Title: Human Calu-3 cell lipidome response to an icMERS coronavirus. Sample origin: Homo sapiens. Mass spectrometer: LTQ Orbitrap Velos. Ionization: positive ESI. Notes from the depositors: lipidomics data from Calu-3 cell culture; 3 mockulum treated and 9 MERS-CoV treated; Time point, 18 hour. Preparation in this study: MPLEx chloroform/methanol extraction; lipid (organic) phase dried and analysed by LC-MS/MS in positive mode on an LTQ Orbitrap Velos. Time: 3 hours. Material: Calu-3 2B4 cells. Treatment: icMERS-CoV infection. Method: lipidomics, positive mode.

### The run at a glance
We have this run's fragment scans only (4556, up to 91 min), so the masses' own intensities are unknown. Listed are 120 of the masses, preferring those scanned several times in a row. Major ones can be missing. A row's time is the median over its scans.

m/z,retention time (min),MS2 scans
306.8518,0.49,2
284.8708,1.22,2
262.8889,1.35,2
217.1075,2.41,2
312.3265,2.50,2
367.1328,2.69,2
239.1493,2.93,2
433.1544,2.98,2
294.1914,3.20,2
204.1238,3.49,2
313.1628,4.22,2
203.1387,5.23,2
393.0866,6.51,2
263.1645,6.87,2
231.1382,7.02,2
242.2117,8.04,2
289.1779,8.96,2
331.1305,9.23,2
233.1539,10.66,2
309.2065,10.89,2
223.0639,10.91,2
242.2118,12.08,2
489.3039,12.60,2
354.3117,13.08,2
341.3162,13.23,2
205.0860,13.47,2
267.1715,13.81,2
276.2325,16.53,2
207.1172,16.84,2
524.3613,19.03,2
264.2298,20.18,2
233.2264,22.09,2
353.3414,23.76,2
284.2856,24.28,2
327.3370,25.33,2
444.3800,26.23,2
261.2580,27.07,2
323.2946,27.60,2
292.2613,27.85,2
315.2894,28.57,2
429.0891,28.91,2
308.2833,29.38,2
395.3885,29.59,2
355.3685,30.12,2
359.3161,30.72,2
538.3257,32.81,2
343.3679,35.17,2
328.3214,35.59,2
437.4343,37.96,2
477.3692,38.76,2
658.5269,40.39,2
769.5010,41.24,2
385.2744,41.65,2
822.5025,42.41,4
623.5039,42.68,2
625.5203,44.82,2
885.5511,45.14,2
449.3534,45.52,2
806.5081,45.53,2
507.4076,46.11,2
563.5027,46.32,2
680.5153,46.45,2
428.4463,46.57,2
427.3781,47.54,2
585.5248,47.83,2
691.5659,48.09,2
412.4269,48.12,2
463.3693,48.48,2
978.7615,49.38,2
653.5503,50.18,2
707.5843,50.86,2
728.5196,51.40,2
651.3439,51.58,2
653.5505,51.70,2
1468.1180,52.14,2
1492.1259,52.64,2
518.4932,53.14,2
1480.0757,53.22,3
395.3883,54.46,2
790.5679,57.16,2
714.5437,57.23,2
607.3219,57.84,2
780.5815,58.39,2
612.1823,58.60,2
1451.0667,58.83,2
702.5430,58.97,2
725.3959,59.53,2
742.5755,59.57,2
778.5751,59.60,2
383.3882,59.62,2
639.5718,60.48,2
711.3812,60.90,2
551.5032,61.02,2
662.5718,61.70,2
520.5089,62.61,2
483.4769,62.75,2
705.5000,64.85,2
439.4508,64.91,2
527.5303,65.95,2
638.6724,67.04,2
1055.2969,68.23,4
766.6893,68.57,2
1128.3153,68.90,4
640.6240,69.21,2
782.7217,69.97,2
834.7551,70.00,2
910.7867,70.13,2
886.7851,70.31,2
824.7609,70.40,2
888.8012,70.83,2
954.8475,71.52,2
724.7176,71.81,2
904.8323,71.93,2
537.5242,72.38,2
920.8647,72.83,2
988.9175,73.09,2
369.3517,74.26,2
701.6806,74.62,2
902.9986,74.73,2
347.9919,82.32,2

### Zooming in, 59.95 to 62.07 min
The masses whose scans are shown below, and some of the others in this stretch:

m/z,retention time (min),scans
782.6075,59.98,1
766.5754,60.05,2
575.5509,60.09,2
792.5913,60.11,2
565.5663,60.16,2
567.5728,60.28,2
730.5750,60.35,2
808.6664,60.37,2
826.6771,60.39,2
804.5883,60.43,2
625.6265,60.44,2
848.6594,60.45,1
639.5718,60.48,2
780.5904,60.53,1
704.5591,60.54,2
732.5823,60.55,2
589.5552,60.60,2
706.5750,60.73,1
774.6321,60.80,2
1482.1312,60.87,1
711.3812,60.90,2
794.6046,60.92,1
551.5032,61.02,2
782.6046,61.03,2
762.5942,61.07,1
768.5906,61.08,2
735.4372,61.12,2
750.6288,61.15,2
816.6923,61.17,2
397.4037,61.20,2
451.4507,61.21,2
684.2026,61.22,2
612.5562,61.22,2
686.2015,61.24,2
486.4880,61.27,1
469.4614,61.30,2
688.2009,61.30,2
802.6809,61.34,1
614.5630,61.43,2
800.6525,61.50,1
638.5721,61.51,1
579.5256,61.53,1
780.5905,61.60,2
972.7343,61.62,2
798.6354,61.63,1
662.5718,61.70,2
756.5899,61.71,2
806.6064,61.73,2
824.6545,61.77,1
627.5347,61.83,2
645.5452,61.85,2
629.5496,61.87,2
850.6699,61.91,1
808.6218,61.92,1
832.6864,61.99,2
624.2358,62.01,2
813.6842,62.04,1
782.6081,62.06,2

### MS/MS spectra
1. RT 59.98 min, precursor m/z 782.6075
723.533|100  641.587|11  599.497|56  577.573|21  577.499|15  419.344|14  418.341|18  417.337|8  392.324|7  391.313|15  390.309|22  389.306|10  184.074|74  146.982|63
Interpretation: Ion formula probably C45H85NO7P+. A better scan would help confirm this.
Fragment ions: 723.533 C42H76O7P+ (loss of C3H9N); 641.587 C43H77O3+ (loss of C2H8NO4P); 577.573 C42H73+; 417.337 C27H45O3+; 389.306 C25H41O3+; 184.074 C5H15NO4P+

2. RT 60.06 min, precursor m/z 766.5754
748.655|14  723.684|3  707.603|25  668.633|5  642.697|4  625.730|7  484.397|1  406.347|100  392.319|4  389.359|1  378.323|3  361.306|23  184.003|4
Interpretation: Ion formula C44H81NO7P+; adduct and structure open. Likely class: Glycerophospholipids. A better scan would help confirm this.
Fragment ions: 406.347 C29H44N+

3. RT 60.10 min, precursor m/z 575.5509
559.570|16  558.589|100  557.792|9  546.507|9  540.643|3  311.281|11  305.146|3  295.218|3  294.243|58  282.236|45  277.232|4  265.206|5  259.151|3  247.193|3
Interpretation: Ion formula C37H71N2O2+; adduct and structure open. A better scan would help confirm this.

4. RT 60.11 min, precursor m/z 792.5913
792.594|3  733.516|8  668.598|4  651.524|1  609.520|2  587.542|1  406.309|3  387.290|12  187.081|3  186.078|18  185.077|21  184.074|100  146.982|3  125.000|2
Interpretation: C46H83NO7P+; most likely C46H82NO7P as [M+H]+. No structure assigned. Likely class: Glycerophospholipids. A better scan would help confirm this.
Fragment ions: 792.594 C46H83NO7P+ (precursor); 733.516 C43H74O7P+ (loss of C3H9N); 668.598 C44H78NO3+ (loss of C2H5O4P); 387.290 C25H39O3+; 184.074 C5H15NO4P+

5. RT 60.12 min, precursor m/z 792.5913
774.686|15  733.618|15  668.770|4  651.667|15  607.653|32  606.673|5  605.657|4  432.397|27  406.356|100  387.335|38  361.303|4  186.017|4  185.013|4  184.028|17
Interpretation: Tentatively the lipid PC 38:4 (C46H84NO8P, [M+H-H2O]+). A better scan would help confirm this.
Fragment ions: 186.017 C3H9NO6P+; 184.028 C8H9O3P+•

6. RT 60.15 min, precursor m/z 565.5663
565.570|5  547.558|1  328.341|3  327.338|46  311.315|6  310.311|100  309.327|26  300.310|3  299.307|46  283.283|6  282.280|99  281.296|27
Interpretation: Likely N-[2-(hexadecanoylamino)ethyl]octadecanamide, CCCCCCCCCCCCCCCCCC(=O)NCCNC(=O)CCCCCCCCCCCCCCC or a close isomer (C36H72N2O2, [M+H]+). Likely class: Fatty Acyls.
Fragment ions: 565.570 C36H73N2O2+ (precursor); 327.338 C20H43N2O+; 310.311 C20H40NO+; 309.327 C20H41N2+; 299.307 C18H39N2O+; 282.280 C18H36NO+; 281.296 C18H37N2+

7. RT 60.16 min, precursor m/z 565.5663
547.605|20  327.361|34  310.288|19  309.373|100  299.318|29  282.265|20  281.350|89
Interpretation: Ion formula C36H73N2O2+; adduct and structure open. A better scan would help confirm this. Much of the strong signal is not assigned to this ion.

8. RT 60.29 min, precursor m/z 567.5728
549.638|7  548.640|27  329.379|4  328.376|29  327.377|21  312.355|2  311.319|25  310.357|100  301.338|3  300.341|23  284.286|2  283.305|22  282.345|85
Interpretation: Ion formula probably C36H73N2O2+. The selected precursor is its M+2 isotope peak.

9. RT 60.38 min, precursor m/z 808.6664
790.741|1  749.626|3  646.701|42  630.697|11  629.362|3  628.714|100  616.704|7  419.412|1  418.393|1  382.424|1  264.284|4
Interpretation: Ion formula C48H90NO8+; adduct and structure open. A better scan would help confirm this. Much of the strong signal is not assigned to this ion.

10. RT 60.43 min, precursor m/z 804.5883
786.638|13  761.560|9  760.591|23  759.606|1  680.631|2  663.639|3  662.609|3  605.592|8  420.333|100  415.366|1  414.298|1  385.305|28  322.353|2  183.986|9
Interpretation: Ion formula C47H83NO7P+; adduct and structure open. A better scan would help confirm this.

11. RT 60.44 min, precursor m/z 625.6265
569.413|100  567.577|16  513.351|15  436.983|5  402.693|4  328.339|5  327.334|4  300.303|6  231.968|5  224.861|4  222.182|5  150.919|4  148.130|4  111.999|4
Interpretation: Likely inorganic or metal-containing ion. A better scan would help confirm this.

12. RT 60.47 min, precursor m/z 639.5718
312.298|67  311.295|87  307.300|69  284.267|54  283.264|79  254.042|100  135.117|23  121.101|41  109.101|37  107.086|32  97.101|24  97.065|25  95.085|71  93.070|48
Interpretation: Ion formula probably C43H75O3+.
Fragment ions: 311.295 C20H39O2+; 307.300 C21H39O+; 283.264 C18H35O2+; 135.117 C10H15+; 121.101 C9H13+; 109.101 C8H13+; 107.086 C8H11+; 97.101 C7H13+; 97.065 C6H9O+; 95.085 C7H11+; 93.070 C7H9+

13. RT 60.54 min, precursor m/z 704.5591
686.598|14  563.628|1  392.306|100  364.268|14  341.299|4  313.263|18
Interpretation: Ion formula probably C39H79NO7P+. Likely class: Glycerophospholipids.

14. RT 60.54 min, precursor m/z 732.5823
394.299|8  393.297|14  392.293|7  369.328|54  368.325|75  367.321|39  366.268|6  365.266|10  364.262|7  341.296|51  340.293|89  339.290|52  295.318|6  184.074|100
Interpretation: No confident match or formula.

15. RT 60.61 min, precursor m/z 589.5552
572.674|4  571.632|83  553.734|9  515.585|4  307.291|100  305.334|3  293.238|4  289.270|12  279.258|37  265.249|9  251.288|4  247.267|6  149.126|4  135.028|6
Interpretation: Ion formula C39H73O3+; adduct and structure open. A better scan would help confirm this. Much of the strong signal is not assigned to this ion.

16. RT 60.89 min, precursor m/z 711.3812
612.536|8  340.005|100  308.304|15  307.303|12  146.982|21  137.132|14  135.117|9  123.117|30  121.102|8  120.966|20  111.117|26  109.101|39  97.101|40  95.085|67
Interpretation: By mass alone: 137.132 C10H17+, 135.117 C10H15+, 123.117 C9H15+, 121.102 C9H13+, 111.117 C8H15+, 109.101 C8H13+, 97.101 C7H13+, 95.085 C7H11+.

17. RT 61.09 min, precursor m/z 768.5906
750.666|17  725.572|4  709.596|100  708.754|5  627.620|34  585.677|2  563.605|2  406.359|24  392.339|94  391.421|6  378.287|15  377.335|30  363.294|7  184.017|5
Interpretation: Ion formula probably C44H83NO7P+. A better scan would help confirm this.

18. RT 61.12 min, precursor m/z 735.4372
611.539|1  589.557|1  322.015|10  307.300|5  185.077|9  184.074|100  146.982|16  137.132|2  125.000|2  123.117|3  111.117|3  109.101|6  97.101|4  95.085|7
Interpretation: By mass alone: 109.101 C8H13+, 95.085 C7H11+.

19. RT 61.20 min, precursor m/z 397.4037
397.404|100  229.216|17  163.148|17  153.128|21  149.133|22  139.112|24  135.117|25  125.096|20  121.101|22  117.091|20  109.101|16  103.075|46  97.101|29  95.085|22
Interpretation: C26H53O2+; most likely C26H52O2 as [M+H]+. No structure assigned. Likely class: Fatty Acyls.
Ranked candidates for C26H52O2 [M+H]+: Methyl pentacosanoate, CCCCCCCCCCCCCCCCCCCCCCCCC(=O)OC: 0.11; Ethyl tetracosanoate, CCCCCCCCCCCCCCCCCCCCCCCC(=O)OCC: 0.04; octyl octadecanoate, CCCCCCCCCCCCCCCCCC(=O)OCCCCCCCC: 0.03; something else: 0.82
Fragment ions: 397.404 C26H53O2+ (precursor); 229.216 C14H29O2+ (loss of C12H24); 163.148 C12H19+; 153.128 C10H17O+; 149.133 C11H17+; 139.112 C9H15O+; 135.117 C10H15+; 125.096 C8H13O+; 121.101 C9H13+; 117.091 C6H13O2+; 109.101 C8H13+; 103.075 C5H11O2+; 97.101 C7H13+; 95.085 C7H11+

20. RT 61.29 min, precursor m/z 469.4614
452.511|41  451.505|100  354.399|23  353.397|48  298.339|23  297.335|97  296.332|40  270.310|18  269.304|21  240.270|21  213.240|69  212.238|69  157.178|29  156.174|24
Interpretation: Ion formula probably C30H61O3+. A better scan would help confirm this.

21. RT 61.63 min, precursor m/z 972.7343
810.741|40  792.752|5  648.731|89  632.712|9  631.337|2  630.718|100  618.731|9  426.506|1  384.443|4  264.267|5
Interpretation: Ion formula C54H102NO13+; adduct and structure open. A better scan would help confirm this.

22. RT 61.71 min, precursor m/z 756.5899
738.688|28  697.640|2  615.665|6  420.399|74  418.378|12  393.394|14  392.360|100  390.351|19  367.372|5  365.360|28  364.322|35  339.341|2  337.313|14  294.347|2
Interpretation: Ion formula C43H83NO7P+; adduct and structure open. A better scan would help confirm this.

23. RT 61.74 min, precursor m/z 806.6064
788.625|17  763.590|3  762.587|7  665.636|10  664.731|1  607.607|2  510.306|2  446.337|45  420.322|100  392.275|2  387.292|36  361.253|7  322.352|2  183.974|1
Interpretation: Ion formula C47H85NO7P+; adduct and structure open. A better scan would help confirm this.

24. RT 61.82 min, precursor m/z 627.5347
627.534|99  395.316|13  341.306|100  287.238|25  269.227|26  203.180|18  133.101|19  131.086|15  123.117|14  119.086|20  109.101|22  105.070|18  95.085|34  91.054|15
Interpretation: Ion formula probably C41H71O4+.
Fragment ions: 627.534 C41H71O4+ (precursor); 395.316 C24H43O4+; 341.306 C21H41O3+; 287.238 C20H31O+; 269.227 C20H29+; 203.180 C15H23+; 133.101 C10H13+; 131.086 C10H11+; 123.117 C9H15+; 119.086 C9H11+; 109.101 C8H13+; 105.070 C8H9+; 95.085 C7H11+; 91.054 C7H7+

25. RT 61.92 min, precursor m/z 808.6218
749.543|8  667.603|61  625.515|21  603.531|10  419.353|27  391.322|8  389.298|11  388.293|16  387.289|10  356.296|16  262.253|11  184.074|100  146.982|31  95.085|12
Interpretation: Ion formula probably C47H87NO7P+. Likely class: Glycerophospholipids.
Fragment ions: 667.603 C45H79O3+ (loss of C2H8NO4P); 419.353 C27H47O3+; 391.322 C25H43O3+; 387.289 C25H39O3+; 356.296 C24H38NO+; 262.253 C18H32N+; 184.074 C5H15NO4P+; 95.085 C7H11+

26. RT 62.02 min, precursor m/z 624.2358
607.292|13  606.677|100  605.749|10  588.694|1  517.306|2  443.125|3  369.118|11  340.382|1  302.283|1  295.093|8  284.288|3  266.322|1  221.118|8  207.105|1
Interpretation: Likely siloxane background ion. A better scan would help confirm this.

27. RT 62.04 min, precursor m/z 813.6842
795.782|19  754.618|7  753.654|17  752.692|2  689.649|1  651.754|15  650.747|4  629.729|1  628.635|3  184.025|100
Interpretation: Ion formula probably C47H94N2O6P+. A better scan would help confirm this.

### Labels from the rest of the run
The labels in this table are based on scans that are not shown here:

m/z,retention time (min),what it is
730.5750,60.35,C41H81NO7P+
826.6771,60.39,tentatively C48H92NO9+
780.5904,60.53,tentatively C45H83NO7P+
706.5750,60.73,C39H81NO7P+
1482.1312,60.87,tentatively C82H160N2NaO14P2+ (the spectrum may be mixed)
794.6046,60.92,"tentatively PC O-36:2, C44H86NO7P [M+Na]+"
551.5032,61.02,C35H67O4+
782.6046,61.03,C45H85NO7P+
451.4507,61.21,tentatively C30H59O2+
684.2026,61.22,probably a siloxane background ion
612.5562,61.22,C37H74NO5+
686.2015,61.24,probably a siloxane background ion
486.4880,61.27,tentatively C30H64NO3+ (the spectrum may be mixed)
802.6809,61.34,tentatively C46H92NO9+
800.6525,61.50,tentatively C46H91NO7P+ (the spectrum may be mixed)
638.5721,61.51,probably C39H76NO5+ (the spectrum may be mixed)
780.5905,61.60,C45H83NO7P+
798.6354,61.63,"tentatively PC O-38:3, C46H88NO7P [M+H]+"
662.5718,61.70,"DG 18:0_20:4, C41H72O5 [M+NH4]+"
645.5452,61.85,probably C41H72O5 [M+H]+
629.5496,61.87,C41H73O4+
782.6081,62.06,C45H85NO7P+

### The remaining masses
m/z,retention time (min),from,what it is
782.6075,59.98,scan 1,tentatively C45H85NO7P+
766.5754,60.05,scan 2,probably C44H81NO7P+
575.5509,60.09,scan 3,probably C37H71N2O2+
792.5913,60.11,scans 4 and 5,"tentatively PC 38:4, C46H84NO8P [M+H-H2O]+"
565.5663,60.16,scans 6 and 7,"likely N-[2-(hexadecanoylamino)ethyl]octadecanamide or an isomer, C36H72N2O2 [M+H]+, usually a lab contaminant"
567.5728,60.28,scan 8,perhaps an isotope peak of C36H73N2O2+
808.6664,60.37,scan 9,probably C48H90NO8+ (the spectrum may be mixed)
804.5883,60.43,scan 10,probably C47H83NO7P+
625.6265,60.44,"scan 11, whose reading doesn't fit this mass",unlabelled
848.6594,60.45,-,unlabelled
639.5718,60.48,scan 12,tentatively C43H75O3+
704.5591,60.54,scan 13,tentatively C39H79NO7P+
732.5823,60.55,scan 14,unlabelled
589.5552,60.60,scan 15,probably C39H73O3+ (the spectrum may be mixed)
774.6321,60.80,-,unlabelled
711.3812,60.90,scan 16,unlabelled
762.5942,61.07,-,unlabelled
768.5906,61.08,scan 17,tentatively C44H83NO7P+
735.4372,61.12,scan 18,unlabelled
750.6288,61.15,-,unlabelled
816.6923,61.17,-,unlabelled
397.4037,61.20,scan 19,probably C26H52O2 [M+H]+
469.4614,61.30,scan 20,tentatively C30H61O3+
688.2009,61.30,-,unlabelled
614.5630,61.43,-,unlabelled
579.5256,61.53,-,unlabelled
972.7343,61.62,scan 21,probably C54H102NO13+
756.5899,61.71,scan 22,probably C43H83NO7P+
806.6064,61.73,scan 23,probably C47H85NO7P+
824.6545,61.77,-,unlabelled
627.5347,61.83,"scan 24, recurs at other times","tentatively C41H71O4+ (perhaps background, or a peak's tail)"
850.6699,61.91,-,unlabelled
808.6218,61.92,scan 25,tentatively C47H87NO7P+
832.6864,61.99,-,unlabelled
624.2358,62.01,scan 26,probably a siloxane background ion
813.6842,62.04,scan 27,tentatively C47H94N2O6P+